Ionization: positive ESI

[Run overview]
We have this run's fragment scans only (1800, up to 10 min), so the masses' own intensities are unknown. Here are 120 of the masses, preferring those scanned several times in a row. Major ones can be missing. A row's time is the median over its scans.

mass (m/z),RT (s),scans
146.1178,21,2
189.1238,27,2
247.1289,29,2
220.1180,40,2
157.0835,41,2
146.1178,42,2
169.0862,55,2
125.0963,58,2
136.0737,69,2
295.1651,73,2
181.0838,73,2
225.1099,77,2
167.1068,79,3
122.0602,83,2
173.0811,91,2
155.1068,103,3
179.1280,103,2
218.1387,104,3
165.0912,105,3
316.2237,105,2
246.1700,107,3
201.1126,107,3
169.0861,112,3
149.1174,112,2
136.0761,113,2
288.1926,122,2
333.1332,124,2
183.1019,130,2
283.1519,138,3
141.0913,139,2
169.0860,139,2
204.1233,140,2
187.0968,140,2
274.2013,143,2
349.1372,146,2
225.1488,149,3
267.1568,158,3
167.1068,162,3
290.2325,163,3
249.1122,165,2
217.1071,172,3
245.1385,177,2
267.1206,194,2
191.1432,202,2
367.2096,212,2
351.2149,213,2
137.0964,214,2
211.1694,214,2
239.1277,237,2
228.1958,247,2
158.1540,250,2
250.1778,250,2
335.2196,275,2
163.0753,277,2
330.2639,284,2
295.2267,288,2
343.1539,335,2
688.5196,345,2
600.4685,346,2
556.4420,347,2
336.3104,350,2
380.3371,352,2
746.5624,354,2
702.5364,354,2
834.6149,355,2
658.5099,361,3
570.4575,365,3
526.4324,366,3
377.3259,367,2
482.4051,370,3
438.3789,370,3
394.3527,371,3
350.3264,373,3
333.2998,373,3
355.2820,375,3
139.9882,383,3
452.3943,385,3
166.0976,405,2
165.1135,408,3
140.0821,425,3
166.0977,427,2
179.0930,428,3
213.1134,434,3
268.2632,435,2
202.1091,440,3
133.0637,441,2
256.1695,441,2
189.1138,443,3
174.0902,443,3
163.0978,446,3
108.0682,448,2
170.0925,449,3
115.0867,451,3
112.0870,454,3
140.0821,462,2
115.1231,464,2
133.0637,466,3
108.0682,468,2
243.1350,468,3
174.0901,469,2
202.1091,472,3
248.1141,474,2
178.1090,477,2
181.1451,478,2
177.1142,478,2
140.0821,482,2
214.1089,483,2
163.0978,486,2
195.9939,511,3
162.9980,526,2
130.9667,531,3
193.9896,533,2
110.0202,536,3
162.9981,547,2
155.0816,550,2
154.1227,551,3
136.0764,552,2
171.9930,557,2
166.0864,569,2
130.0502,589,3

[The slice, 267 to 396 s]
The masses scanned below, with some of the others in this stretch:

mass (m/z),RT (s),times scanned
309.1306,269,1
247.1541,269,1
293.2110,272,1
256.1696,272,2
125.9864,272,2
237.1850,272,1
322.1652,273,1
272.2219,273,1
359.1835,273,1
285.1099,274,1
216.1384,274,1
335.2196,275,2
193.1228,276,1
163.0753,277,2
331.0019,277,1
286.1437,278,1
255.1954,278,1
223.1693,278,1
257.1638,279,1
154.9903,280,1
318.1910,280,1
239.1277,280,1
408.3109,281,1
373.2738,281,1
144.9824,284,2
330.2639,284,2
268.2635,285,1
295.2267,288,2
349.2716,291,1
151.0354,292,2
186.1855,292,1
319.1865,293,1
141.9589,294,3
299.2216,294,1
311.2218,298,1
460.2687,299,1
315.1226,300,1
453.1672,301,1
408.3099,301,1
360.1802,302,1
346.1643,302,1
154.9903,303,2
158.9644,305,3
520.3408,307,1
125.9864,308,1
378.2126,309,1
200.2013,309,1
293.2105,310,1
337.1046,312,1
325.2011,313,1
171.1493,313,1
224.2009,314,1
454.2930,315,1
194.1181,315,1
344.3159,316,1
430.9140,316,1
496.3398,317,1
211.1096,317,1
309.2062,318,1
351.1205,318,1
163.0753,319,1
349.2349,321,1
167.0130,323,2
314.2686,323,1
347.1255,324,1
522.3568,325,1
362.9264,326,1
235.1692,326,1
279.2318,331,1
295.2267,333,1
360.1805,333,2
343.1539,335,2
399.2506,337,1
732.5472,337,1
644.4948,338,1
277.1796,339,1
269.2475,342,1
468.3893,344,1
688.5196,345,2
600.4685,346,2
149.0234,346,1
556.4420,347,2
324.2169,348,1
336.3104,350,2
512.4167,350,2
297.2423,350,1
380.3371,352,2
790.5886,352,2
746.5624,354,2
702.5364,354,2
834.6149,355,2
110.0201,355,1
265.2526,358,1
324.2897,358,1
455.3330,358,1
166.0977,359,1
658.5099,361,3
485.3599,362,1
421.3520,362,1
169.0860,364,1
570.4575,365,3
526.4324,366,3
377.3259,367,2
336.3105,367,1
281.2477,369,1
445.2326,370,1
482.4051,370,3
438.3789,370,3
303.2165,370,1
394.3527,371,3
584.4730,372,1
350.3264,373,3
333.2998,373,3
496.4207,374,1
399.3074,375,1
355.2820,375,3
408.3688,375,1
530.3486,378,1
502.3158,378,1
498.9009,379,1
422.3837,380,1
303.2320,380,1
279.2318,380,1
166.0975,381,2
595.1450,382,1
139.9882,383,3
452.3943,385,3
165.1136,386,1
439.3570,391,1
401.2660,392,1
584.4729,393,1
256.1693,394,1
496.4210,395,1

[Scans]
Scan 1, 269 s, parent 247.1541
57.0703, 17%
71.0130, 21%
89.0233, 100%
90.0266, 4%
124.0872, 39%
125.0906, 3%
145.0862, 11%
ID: Tentatively dibutyl (s)-malate, CCCCOC(=O)CC(O)C(=O)OCCCC (C12H22O5, [M+H]+). (p = 0.67). Likely class: Hydroxy acids and derivatives.
Peak formulas, by exact mass: 57.0703 = C4H9+; 71.0130 = C3H3O2+; 89.0233 = C3H5O3+; 145.0862 = C7H13O3+
Ranked candidates for C12H22O5 [M+H]+: dibutyl (s)-malate, CCCCOC(=O)CC(O)C(=O)OCCCC (0.67); other (0.33)

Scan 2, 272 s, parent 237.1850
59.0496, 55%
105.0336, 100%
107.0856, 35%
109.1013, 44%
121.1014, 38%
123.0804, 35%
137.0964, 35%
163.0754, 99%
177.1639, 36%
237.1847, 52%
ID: Ion C15H25O2+, likely [M+H]+ of C15H24O2; structure open. (p = 0.81).
Peak formulas, by exact mass: 59.0496 = C3H7O+; 105.0336 = C7H5O+; 107.0856 = C8H11+; 109.1013 = C8H13+; 121.1014 = C9H13+; 123.0804 = C8H11O+; 137.0964 = C9H13O+; 177.1639 = C13H21+ (C2H4O2 lost); 237.1847 = precursor

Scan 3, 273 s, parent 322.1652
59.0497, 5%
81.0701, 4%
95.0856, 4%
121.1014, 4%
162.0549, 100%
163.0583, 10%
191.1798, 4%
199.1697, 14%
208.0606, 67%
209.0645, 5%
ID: Tentative composition C17H24NO5+. (p = 0.65).
Peak formulas, by exact mass: 59.0497 = C3H7O+; 95.0856 = C7H11+; 121.1014 = C9H13+; 162.0549 = C9H8NO2+; 191.1798 = C14H23+; 208.0606 = C10H10NO4+

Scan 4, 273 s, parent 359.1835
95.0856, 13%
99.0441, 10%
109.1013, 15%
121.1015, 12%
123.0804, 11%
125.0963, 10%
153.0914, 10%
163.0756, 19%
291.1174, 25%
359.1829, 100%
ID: Tentative composition C19H28NaO5+. A better scan would help confirm this. (p = 0.66).
Peak formulas, by exact mass: 95.0856 = C7H11+; 99.0441 = C5H7O2+; 109.1013 = C8H13+; 121.1015 = C9H13+; 123.0804 = C8H11O+; 125.0963 = C8H13O+; 153.0914 = C9H13O2+; 163.0756 = C10H11O2+; 359.1829 = precursor

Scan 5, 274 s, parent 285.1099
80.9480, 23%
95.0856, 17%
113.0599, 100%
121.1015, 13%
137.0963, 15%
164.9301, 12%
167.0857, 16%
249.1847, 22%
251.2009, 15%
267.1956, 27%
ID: Elutes with scan 1, and the two masses fit one molecule, C12H22O5, as [M+H]+ there and [M+K]+ here. So this ion is probably C12H22KO5+.
Peak formulas, by exact mass: 95.0856 = C7H11+; 113.0599 = C6H9O2+; 121.1015 = C9H13+; 137.0963 = C9H13O+

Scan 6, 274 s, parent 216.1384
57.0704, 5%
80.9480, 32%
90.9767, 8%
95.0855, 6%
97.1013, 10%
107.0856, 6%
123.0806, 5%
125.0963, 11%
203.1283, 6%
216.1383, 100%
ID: Tentative composition C14H18NO+.

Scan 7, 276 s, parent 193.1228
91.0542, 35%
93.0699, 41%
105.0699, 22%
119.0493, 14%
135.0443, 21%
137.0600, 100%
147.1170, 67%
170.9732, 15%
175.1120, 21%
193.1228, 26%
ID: Tentatively Senkyunolide A, CCCCC1OC(=O)C2=C1CCC=C2 (C12H16O2, [M+H]+). (p = 0.56).
Peak formulas, by exact mass: 91.0542 = C7H7+; 93.0699 = C7H9+; 105.0699 = C8H9+ (C4H8O2 lost); 119.0493 = C8H7O+ (C4H10O lost); 135.0443 = C8H7O2+ (C4H10 lost); 137.0600 = C8H9O2+ (C4H8 lost); 147.1170 = C11H15+ (CH2O2 lost); 175.1120 = C12H15O+ (H2O lost); 193.1228 = precursor
Ranked candidates for C12H16O2 [M+H]+: Senkyunolide A, CCCCC1OC(=O)C2=C1CCC=C2 (0.56); other (0.44)

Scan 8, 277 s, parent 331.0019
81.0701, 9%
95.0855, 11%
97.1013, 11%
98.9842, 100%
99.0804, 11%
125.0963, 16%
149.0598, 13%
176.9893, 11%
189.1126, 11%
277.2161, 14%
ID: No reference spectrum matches. Formula: undetermined. Low-mass fragments fit 125.0963 C8H13O+, 99.0804 C6H11O+, 97.1013 C7H13+, 95.0855 C7H11+, 81.0701 C6H9+.

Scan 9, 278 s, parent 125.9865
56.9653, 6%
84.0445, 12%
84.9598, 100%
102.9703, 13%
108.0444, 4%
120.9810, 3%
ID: Reads as calcium adduct ion (CaC3H4NO2+). (p = 0.65)

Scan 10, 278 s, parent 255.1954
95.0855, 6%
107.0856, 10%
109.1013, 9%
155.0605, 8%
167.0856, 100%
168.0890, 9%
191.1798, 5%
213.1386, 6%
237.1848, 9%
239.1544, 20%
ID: Ion C15H27O3+, likely [M+H]+ of C15H26O3; structure open. Some main peaks are unassigned, so the spectrum may be mixed.

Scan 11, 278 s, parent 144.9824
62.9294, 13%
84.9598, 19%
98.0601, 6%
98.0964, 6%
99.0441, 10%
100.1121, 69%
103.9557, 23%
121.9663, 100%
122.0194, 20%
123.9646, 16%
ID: Reads as inorganic or metal-containing ion. A better scan would help confirm this. (p = 0.78)

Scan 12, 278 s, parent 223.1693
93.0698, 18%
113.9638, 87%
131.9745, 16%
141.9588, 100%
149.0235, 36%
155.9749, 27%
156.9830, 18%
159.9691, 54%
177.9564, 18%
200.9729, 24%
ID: Composition C14H23O2+; not identified further. A better scan would help confirm this. Some main peaks are unassigned, so the spectrum may be mixed.

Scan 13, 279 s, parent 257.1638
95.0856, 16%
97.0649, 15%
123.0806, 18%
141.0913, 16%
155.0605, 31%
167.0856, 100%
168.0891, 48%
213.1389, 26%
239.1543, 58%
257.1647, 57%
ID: Ion C16H21N2O+, likely [M+H]+ of C16H20N2O; structure open. (p = 0.72).
Peak formulas, by exact mass: 95.0856 = C7H11+; 97.0649 = C6H9O+; 123.0806 = C8H11O+; 155.0605 = C10H7N2+; 167.0856 = C13H11+ (C3H10N2O lost); 213.1389 = C14H17N2+ (C2H4O lost); 239.1543 = C16H19N2+ (H2O lost); 257.1647 = precursor

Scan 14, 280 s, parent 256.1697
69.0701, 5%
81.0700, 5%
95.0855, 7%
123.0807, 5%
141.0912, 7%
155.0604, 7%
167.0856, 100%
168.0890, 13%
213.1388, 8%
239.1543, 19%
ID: Tentative composition C17H22NO+. (p = 0.88). Likely class: Benzene and substituted derivatives.
Peak formulas, by exact mass: 69.0701 = C5H9+; 81.0700 = C6H9+; 95.0855 = C7H11+; 123.0807 = C8H11O+; 167.0856 = C13H11+ (C4H11NO lost)

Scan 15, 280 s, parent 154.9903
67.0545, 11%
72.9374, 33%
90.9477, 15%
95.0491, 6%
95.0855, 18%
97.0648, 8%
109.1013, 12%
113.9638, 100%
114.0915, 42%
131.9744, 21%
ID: Reads as iron adduct ion (FeC4H7N2O+). (p = 0.96)

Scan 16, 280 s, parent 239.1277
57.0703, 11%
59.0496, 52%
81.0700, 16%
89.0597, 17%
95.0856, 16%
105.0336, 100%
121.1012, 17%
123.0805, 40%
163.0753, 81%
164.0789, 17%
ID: Ion C13H19O4+, likely [M+H]+ of C13H18O4; structure open. (p = 0.90). Likely class: Benzene and substituted derivatives.
Peak formulas, by exact mass: 57.0703 = C4H9+; 59.0496 = C3H7O+; 81.0700 = C6H9+; 89.0597 = C4H9O2+; 95.0856 = C7H11+; 105.0336 = C7H5O+; 121.1012 = C9H13+; 123.0805 = C8H11O+; 163.0753 = C10H11O2+ (C3H8O2 lost)

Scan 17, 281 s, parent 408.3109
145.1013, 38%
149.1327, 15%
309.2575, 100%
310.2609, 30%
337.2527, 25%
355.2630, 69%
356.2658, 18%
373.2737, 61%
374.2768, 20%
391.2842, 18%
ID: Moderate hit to 12-Ketolithocholic acid, CC(CCC(=O)O)C1CCC2C3CCC4CC(O)CCC4(C)C3CC(=O)C12C; C24H38O4 as [M+NH4]+. The formula is firmer than the structure. (Lipids and lipid-like molecules > Steroids and steroid derivatives).
Peak formulas, by exact mass: 145.1013 = C11H13+; 149.1327 = C11H17+; 309.2575 = C23H33+; 337.2527 = C24H33O+; 355.2630 = C24H35O2+ (2 H2O + NH3 lost); 373.2737 = C24H37O3+ (H2O + NH3 lost); 391.2842 = C24H39O4+ (NH3 lost)

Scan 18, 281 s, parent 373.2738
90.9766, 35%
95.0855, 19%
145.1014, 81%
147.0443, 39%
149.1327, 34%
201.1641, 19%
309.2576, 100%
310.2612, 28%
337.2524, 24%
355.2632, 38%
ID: Comes out with scan 17, and the two masses fit one molecule, C24H38O4, as [M+NH4]+ there and [M+H-H2O]+ here. The ion is then C24H37O3+.
Peak formulas, by exact mass: 95.0855 = C7H11+; 145.1014 = C11H13+; 147.0443 = C9H7O2+; 149.1327 = C11H17+; 201.1641 = C15H21+; 309.2576 = C23H33+ (CH2O2 + H2O lost); 337.2524 = C24H33O+ (2 H2O lost); 355.2632 = C24H35O2+ (H2O lost)

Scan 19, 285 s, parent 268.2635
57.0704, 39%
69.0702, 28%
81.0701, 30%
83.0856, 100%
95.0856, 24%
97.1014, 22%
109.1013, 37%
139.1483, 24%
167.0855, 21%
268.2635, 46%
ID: Composition C17H34NO+; not identified further. (p = 0.99).
Peak formulas, by exact mass: 57.0704 = C4H9+; 69.0702 = C5H9+; 81.0701 = C6H9+; 83.0856 = C6H11+; 95.0856 = C7H11+; 97.1014 = C7H13+; 109.1013 = C8H13+; 139.1483 = C10H19+; 268.2635 = precursor

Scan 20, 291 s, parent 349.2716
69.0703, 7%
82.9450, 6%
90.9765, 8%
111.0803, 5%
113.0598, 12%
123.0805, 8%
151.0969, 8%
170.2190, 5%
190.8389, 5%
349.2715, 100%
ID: Tentative composition C20H38NaO3+. Another ion of the same compound would help confirm this. (p = 0.77).
Peak formulas, by exact mass: 69.0703 = C5H9+; 111.0803 = C7H11O+; 113.0598 = C6H9O2+; 123.0805 = C8H11O+; 349.2715 = precursor

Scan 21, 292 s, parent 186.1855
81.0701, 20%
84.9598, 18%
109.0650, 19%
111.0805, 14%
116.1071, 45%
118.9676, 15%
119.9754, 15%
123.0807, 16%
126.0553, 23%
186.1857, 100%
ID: Ion C11H24NO+, likely [M+H]+ of C11H23NO; structure open.

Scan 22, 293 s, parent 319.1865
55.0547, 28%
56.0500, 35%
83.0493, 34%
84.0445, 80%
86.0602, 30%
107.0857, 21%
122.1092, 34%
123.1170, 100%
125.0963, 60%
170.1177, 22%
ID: Ion C14H27N2O6+, likely [M+NH4]+ of C14H23NO6; structure open. Another ion of the same compound would help confirm this. (p = 0.87).
Peak formulas, by exact mass: 55.0547 = C4H7+; 56.0500 = C3H6N+; 83.0493 = C5H7O+; 84.0445 = C4H6NO+; 86.0602 = C4H8NO+; 107.0857 = C8H11+; 123.1170 = C9H15+; 125.0963 = C8H13O+; 170.1177 = C9H16NO2+

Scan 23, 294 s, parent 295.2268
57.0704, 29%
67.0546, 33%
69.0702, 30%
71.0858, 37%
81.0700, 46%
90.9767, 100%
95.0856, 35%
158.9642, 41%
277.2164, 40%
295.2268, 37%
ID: Ion C18H31O3+, likely [M+H]+ of C18H30O3; structure open. (p = 0.84).
Peak formulas, by exact mass: 57.0704 = C4H9+; 67.0546 = C5H7+; 69.0702 = C5H9+; 71.0858 = C5H11+; 81.0700 = C6H9+; 95.0856 = C7H11+; 277.2164 = C18H29O2+ (H2O lost); 295.2268 = precursor

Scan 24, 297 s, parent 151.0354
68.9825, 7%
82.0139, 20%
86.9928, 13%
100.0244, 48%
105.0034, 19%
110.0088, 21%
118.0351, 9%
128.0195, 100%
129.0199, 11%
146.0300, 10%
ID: Reads as magnesium adduct ion (MgC5H7N2O2+). (p = 0.79)

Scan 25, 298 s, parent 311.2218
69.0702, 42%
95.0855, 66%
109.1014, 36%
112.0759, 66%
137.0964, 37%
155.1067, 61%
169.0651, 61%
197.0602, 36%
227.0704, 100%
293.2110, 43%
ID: Tentative composition C18H31O4+. (p = 0.77).
Peak formulas, by exact mass: 69.0702 = C5H9+; 95.0855 = C7H11+; 109.1014 = C8H13+; 137.0964 = C9H13O+; 155.1067 = C9H15O2+; 293.2110 = C18H29O3+ (H2O lost)

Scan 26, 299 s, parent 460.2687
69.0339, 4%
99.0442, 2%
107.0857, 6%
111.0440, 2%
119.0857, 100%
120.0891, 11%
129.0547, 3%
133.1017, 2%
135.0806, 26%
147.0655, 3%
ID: Composition C26H38NO6+; not identified further. A better scan would help confirm this. (p = 0.94).
Peak formulas, by exact mass: 107.0857 = C8H11+; 119.0857 = C9H11+; 135.0806 = C9H11O+

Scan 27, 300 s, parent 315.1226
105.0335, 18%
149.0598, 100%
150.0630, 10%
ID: [M+H]+ of C18H18O5, probably Diethylene glycol dibenzoate, O=C(OCCOCCOC(=O)c1ccccc1)c1ccccc1. (p = 0.84).
Peak formulas, by exact mass: 105.0335 = C7H5O+ benzoyl; 149.0598 = C9H9O2+ (*CCOC(=O)c1ccccc1)
Ranked candidates for C18H18O5 [M+H]+: Diethylene glycol dibenzoate, O=C(OCCOCCOC(=O)c1ccccc1)c1ccccc1 (0.84); other (0.16)

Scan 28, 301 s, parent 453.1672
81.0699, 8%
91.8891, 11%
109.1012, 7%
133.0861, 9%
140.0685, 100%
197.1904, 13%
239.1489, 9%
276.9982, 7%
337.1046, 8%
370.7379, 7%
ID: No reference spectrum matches. Formula: undetermined. Low-mass fragments fit 133.0861 C6H13O3+, 109.1012 C8H13+, 81.0699 C6H9+.

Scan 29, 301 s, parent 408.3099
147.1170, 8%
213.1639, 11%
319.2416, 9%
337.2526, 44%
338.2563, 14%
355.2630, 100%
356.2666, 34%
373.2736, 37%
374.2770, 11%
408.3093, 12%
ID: [M+NH4]+ of C24H38O4; a weak lead is 7alpha-hydroxy-3-oxo-5beta-cholan-24-oate, CC(CCC(=O)O)C1CCC2C3C(O)CC4CC(=O)CCC4(C)C3CCC12C or something close to it. (p = 0.67). Likely class: Steroids and steroid derivatives.
Peak formulas, by exact mass: 147.1170 = C11H15+; 213.1639 = C16H21+; 319.2416 = C24H31+; 337.2526 = C24H33O+; 355.2630 = C24H35O2+ (2 H2O + NH3 lost); 373.2736 = C24H37O3+ (H2O + NH3 lost); 408.3093 = precursor
Ranked candidates for C24H38O4 [M+NH4]+: 7alpha-hydroxy-3-oxo-5beta-cholan-24-oate, CC(CCC(=O)O)C1CCC2C3C(O)CC4CC(=O)CCC4(C)C3CCC12C (0.40); 12alpha-hydroxy-3-oxo-5beta-cholan-24-oate, CC(CCC(=O)O)C1CCC2C3CCC4CC(=O)CCC4(C)C3CC(O)C12C (0.24); 3beta-Hydroxy-11-oxo-5beta-cholan-24-oic Acid, CC(CCC(=O)O)C1CCC2C3CCC4CC(O)CCC4(C)C3C(=O)CC12C (0.06); CC(CCC(=O)O)C1CCC2C3CC(=O)C4CC(O)CCC4(C)C3CCC12C (0.05); other (0.25)

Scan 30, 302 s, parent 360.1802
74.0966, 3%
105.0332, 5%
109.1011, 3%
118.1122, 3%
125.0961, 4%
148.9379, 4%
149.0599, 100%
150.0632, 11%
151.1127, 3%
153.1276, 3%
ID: Tentative composition C20H26NO5+. (p = 0.53).
Peak formulas, by exact mass: 105.0332 = C7H5O+; 149.0599 = C9H9O2+

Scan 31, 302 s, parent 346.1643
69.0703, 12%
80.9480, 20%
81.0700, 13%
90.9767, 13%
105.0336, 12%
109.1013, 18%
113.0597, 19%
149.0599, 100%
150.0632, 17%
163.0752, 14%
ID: Ion C19H24NO5+, likely [M+NH4]+ of C19H20O5; structure open. A better scan would help confirm this. (p = 0.84).
Peak formulas, by exact mass: 69.0703 = C5H9+; 81.0700 = C6H9+; 105.0336 = C7H5O+; 109.1013 = C8H13+; 113.0597 = C6H9O2+; 149.0599 = C9H9O2+; 163.0752 = C10H11O2+
Ranked candidates for C19H20O5 [M+NH4]+: 3-(2-benzoyloxyethoxy)propyl benzoate, O=C(OCCCOCCOC(=O)c1ccccc1)c1ccccc1 (0.06); 2-(2-benzoyloxypropoxy)ethyl benzoate, CC(COCCOC(=O)c1ccccc1)OC(=O)c1ccccc1 (0.05); other (0.89)

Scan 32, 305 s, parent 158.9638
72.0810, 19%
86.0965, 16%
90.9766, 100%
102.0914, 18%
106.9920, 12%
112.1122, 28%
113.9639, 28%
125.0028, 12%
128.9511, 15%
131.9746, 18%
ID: Reads as salt cluster ion. A better scan would help confirm this. (p = 0.78)

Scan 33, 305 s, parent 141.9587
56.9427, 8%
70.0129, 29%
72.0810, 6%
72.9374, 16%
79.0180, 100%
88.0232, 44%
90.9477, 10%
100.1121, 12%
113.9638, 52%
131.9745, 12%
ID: Reads as iron adduct ion (FeC3H4NO2+). A better scan would help confirm this. (p = 0.95)

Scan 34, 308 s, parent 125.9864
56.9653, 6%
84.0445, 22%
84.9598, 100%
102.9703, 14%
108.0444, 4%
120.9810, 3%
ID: Reads as calcium adduct ion (CaC3H4NO2+). (p = 0.65)

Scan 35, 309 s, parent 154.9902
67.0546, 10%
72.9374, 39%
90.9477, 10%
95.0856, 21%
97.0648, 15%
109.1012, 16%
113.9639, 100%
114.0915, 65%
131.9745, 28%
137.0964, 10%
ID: Reads as iron adduct ion (FeC4H7N2O+). (p = 0.96)

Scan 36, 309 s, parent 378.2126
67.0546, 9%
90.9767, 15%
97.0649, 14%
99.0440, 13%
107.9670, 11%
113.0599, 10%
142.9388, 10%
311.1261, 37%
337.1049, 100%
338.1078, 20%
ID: Tentative composition C17H32NO8+. A better scan would help confirm this. Some main peaks are unassigned, so the spectrum may be mixed.

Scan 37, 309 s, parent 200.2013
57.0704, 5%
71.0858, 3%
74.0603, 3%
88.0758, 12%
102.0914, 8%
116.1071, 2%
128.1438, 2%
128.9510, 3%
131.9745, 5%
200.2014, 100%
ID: [M+H]+ of C12H25NO; a weak lead is Dodecanamide, CCCCCCCCCCCC(N)=O or something close to it. (p = 0.60).
Peak formulas, by exact mass: 57.0704 = C4H9+; 71.0858 = C5H11+; 74.0603 = C3H8NO+; 88.0758 = C4H10NO+; 102.0914 = C5H12NO+ (C7H14 lost); 116.1071 = C6H14NO+ (C6H12 lost); 128.1438 = C8H18N+ (C4H8O lost); 200.2014 = precursor

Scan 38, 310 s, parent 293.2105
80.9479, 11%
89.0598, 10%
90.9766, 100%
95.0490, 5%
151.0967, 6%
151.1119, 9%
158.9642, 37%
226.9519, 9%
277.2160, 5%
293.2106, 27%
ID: Composition C18H29O3+; not identified further. A better scan would help confirm this. Some main peaks are unassigned, so the spectrum may be mixed.

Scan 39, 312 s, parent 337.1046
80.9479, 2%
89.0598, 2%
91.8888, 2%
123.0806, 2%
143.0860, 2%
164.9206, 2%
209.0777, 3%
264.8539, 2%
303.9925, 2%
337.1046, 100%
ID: Tentative composition C18H18NaO5+. A better scan would help confirm this.

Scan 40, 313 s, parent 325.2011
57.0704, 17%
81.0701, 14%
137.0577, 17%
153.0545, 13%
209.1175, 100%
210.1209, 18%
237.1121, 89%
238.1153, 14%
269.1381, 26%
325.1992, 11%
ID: Ion C18H29O5+, likely [M+H]+ of C18H28O5; structure open. (p = 0.77).
Peak formulas, by exact mass: 57.0704 = C4H9+; 81.0701 = C6H9+; 153.0545 = C8H9O3+; 209.1175 = C12H17O3+; 237.1121 = C13H17O4+ (C5H12O lost); 269.1381 = C14H21O5+ (C4H8 lost); 325.1992 = precursor

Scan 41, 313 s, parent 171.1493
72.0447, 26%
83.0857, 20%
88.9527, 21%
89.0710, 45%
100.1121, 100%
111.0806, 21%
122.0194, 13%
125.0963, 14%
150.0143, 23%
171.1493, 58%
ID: Ion C9H19N2O+, likely [M+H]+ of C9H18N2O; structure open. (p = 0.83).
Peak formulas, by exact mass: 72.0447 = C3H6NO+ (C6H13N lost); 83.0857 = C6H11+ (C3H8N2O lost); 89.0710 = C3H9N2O+ (C6H10 lost); 100.1121 = C6H14N+ (C3H5NO lost); 111.0806 = C7H11O+ (C2H8N2 lost); 125.0963 = C8H13O+ (CH6N2 lost); 171.1493 = precursor

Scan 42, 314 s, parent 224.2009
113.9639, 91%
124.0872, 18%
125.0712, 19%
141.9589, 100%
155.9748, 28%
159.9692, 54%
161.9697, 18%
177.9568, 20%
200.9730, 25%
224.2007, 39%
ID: Tentative composition C14H26NO+. Some main peaks are unassigned, so the spectrum may be mixed.

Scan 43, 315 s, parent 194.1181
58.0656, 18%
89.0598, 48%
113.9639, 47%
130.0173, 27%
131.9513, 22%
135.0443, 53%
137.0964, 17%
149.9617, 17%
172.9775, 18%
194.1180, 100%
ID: Tentative composition C11H16NO2+. A better scan would help confirm this.

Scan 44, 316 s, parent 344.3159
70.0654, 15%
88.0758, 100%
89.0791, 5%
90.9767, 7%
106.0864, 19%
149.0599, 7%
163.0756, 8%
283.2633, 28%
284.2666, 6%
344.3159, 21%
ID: [M+H]+ of C20H41NO3; a weak lead is N,N-bis(2-hydroxyethyl)hexadecanamide, CCCCCCCCCCCCCCCC(=O)N(CCO)CCO or something close to it. (p = 0.63). Likely class: Fatty Acyls.
Peak formulas, by exact mass: 70.0654 = C4H8N+; 88.0758 = C4H10NO+; 106.0864 = C4H12NO2+; 283.2633 = C18H35O2+ (C2H7NO lost); 344.3159 = precursor

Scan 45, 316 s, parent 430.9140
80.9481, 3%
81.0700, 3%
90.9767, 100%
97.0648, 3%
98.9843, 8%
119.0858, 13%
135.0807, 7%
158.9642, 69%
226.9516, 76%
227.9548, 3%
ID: Reads as salt cluster ion. (p = 0.84)

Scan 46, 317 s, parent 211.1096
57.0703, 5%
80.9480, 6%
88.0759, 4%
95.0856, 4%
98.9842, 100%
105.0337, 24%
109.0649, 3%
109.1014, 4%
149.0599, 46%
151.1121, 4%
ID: Tentative composition C8H20O4P+. (p = 0.71). Likely class: Organic phosphoric acids and derivatives.
Peak formulas, by exact mass: 57.0703 = C4H9+; 95.0856 = C7H11+; 98.9842 = H4O4P+; 109.1014 = C8H13+

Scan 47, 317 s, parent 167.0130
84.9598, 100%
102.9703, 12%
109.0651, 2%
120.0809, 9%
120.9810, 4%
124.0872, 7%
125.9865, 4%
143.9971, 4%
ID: Reads as calcium adduct ion (CaC5H7N2O2+). (p = 0.86)

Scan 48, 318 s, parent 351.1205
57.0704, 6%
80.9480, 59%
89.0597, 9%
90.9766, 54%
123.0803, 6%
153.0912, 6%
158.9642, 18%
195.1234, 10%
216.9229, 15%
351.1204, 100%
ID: Composition C19H20NaO5+; not identified further. Another ion of the same compound would help confirm this. Some main peaks are unassigned, so the spectrum may be mixed.

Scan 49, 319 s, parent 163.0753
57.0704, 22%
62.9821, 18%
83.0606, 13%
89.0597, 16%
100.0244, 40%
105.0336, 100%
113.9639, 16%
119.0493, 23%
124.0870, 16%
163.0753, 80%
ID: Composition C10H11O2+; not identified further.

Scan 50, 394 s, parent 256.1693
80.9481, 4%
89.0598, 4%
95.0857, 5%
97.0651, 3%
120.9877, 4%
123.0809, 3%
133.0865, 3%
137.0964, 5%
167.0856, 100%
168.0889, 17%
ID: Composition C17H22NO+; not identified further. (p = 0.97). Likely class: Benzene and substituted derivatives. A better scan would help confirm this.
Peak formulas, by exact mass: 95.0857 = C7H11+; 137.0964 = C9H13O+; 167.0856 = C13H11+ (C4H11NO lost)

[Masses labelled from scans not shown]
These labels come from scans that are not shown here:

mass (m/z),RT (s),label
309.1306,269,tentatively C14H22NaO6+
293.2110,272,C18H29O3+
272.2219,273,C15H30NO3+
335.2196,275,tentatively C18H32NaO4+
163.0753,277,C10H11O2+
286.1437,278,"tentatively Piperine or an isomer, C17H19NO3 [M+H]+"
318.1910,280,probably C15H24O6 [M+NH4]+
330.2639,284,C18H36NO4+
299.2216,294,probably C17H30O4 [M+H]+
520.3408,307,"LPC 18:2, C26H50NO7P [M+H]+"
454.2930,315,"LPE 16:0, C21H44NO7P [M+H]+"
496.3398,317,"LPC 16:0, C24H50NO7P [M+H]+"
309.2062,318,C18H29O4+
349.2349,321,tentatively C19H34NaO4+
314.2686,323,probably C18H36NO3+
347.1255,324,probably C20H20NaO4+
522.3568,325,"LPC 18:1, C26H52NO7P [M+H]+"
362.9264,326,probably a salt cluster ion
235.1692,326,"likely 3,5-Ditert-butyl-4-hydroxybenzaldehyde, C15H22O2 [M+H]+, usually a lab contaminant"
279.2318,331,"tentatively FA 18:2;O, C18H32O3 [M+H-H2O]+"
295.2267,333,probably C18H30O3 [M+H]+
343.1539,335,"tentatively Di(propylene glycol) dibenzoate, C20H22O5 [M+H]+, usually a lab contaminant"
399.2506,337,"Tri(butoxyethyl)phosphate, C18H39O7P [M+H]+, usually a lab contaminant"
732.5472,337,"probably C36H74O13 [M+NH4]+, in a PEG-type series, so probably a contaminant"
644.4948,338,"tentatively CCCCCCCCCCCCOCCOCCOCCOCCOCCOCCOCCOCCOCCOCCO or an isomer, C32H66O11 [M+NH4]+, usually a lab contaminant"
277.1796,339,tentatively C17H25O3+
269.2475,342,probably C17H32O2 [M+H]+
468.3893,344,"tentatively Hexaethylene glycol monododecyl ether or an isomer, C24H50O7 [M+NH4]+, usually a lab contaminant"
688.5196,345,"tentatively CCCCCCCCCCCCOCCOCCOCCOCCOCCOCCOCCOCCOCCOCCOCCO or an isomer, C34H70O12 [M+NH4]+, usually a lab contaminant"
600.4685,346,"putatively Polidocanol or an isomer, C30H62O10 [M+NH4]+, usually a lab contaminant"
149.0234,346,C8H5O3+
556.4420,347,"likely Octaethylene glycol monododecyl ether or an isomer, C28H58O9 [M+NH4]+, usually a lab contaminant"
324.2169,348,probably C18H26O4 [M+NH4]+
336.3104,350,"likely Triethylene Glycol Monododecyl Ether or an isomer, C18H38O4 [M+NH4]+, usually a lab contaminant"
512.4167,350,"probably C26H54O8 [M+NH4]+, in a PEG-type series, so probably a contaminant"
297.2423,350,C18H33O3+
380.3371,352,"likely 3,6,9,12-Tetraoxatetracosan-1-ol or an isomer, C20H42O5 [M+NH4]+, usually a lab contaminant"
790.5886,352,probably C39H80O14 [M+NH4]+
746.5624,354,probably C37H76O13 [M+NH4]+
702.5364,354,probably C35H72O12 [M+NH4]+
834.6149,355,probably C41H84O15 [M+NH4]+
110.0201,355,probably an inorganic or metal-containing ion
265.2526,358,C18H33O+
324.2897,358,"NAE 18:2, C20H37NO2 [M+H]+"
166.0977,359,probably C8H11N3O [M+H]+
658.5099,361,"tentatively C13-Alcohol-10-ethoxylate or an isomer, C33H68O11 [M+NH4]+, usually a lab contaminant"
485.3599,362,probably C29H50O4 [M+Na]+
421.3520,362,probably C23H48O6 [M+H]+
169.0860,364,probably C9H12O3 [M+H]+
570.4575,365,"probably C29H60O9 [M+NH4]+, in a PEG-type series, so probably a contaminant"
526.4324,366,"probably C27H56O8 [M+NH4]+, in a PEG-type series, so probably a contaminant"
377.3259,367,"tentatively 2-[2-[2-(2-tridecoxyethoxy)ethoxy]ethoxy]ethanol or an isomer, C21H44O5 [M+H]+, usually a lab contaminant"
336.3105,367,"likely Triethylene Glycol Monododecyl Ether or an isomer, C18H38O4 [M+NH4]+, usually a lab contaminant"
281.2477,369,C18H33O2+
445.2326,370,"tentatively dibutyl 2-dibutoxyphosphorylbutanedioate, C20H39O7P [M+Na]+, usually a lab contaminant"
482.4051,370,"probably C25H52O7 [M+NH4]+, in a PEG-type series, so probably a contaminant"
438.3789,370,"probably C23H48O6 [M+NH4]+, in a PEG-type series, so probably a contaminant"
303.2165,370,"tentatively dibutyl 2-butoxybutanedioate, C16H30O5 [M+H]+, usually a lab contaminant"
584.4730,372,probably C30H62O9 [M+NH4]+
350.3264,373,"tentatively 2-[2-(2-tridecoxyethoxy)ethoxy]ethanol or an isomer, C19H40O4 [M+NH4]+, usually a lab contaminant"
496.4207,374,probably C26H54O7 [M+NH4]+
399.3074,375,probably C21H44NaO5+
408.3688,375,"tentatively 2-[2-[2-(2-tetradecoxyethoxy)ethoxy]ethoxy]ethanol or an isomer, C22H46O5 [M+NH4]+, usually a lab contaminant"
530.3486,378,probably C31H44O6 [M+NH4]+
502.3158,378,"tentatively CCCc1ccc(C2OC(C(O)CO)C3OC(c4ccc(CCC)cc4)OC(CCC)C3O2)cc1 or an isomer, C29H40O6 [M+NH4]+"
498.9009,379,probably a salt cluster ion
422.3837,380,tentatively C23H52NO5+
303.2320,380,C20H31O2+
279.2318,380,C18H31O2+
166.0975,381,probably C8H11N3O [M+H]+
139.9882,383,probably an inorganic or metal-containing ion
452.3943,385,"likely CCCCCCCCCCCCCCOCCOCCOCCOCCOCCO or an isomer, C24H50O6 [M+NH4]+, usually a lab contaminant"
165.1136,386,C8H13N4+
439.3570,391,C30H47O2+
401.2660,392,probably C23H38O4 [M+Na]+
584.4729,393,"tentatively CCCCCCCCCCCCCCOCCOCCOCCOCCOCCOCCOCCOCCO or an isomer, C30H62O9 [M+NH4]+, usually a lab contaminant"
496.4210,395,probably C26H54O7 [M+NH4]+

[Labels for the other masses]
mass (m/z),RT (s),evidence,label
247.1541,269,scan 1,"tentatively dibutyl (s)-malate, C12H22O5 [M+H]+, usually a lab contaminant"
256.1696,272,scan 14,tentatively C17H22NO+
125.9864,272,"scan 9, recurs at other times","probably a calcium adduct ion (perhaps background, or a peak's tail)"
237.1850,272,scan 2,probably C15H24O2 [M+H]+
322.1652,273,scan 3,tentatively C17H24NO5+
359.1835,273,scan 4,tentatively C19H28NaO5+
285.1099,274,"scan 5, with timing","probably [M+K]+ of the molecule that gives 247.1541 (tentatively dibutyl (s)-malate), usually a lab contaminant"
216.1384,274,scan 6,tentatively C14H18NO+
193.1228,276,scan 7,"tentatively Senkyunolide A, C12H16O2 [M+H]+"
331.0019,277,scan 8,unknown
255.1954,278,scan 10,probably C15H26O3 [M+H]+ (the spectrum may be mixed)
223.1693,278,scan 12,probably C14H23O2+ (the spectrum may be mixed)
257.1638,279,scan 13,probably C16H20N2O [M+H]+
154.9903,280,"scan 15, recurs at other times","probably an iron adduct ion (perhaps background, or a peak's tail)"
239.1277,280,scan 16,probably C13H18O4 [M+H]+
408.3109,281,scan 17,"tentatively 12-Ketolithocholic acid or an isomer, C24H38O4 [M+NH4]+"
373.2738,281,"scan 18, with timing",probably [M+H-H2O]+ of the molecule that gives 408.3109 (tentatively 12-Ketolithocholic acid or an isomer)
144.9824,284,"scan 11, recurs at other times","probably an inorganic or metal-containing ion (perhaps background, or a peak's tail)"
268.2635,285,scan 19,C17H34NO+
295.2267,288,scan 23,probably C18H30O3 [M+H]+
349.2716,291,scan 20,tentatively C20H38NaO3+
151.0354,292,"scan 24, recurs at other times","probably a magnesium adduct ion (perhaps background, or a peak's tail)"
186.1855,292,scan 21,probably C11H23NO [M+H]+
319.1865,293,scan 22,probably C14H23NO6 [M+NH4]+
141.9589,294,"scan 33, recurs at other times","probably an iron adduct ion (perhaps background, or a peak's tail)"
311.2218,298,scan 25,tentatively C18H31O4+
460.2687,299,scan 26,probably C26H38NO6+
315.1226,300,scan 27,"likely Diethylene glycol dibenzoate, C18H18O5 [M+H]+, usually a lab contaminant"
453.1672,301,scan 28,unknown
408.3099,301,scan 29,"tentatively 7alpha-hydroxy-3-oxo-5beta-cholan-24-oate or an isomer, C24H38O4 [M+NH4]+"
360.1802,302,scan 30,tentatively C20H26NO5+
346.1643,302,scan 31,probably C19H20O5 [M+NH4]+
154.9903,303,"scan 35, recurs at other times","probably an iron adduct ion (perhaps background, or a peak's tail)"
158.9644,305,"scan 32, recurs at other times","probably a salt cluster ion (perhaps background, or a peak's tail)"
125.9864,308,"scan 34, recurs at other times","probably a calcium adduct ion (perhaps background, or a peak's tail)"
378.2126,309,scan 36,tentatively C17H32NO8+ (the spectrum may be mixed)
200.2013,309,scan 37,"tentatively Dodecanamide or an isomer, C12H25NO [M+H]+, usually a lab contaminant"
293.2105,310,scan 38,probably C18H29O3+ (the spectrum may be mixed)
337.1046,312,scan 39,tentatively C18H18NaO5+
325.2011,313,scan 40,probably C18H28O5 [M+H]+
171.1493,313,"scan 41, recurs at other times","probably C9H18N2O [M+H]+ (perhaps background, or a peak's tail)"
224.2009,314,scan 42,tentatively C14H26NO+ (the spectrum may be mixed)
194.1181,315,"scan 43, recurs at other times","tentatively C11H16NO2+ (perhaps background, or a peak's tail)"
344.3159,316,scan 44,"tentatively N,N-bis(2-hydroxyethyl)hexadecanamide or an isomer, C20H41NO3 [M+H]+, usually a lab contaminant"
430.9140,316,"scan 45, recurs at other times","probably a salt cluster ion (perhaps background, or a peak's tail)"
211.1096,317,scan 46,tentatively C8H20O4P+
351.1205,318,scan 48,probably C19H20NaO5+ (the spectrum may be mixed)
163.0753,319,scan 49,probably C10H11O2+
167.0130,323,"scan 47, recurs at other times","probably a calcium adduct ion (perhaps background, or a peak's tail)"
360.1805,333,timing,"probably [M+NH4]+ of the molecule that gives 343.1539 (tentatively Di(propylene glycol) dibenzoate), usually a lab contaminant"
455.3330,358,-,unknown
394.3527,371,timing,"probably [M+NH4]+ of the molecule that gives 377.3259 (C21H44O5), usually a lab contaminant"
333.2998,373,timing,"probably [M+H]+ of the molecule that gives 350.3264 (tentatively 2-[2-(2-tridecoxyethoxy)ethoxy]ethanol or an isomer), usually a lab contaminant"
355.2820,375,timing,"probably [M+Na]+ of the molecule that gives 350.3264 (tentatively 2-[2-(2-tridecoxyethoxy)ethoxy]ethanol or an isomer), usually a lab contaminant"
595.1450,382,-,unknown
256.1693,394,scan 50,probably C17H22NO+

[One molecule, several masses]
- At 269 s, 2 masses probably come from one molecule, tentatively dibutyl (s)-malate (C12H22O5), usually a lab contaminant: 247.1541 [M+H]+ and 285.1099 [M+K]+.
- At 281 s, 2 masses probably come from one molecule, tentatively 12-Ketolithocholic acid or an isomer (C24H38O4): 408.3109 [M+NH4]+ and 373.2738 [M+H-H2O]+.
- At 335 s, 2 masses probably come from one molecule, tentatively Di(propylene glycol) dibenzoate (C20H22O5), usually a lab contaminant: 343.1539 [M+H]+ and 360.1805 [M+NH4]+.
- At 367 s, 2 masses probably come from one molecule, tentatively 2-[2-[2-(2-tridecoxyethoxy)ethoxy]ethoxy]ethanol or an isomer (C21H44O5), usually a lab contaminant: 377.3259 [M+H]+ and 394.3527 [M+NH4]+.
- At 373 s, 3 masses probably come from one molecule, tentatively 2-[2-(2-tridecoxyethoxy)ethoxy]ethanol or an isomer (C19H40O4), usually a lab contaminant: 350.3264 [M+NH4]+, 333.2998 [M+H]+ and 355.2820 [M+Na]+.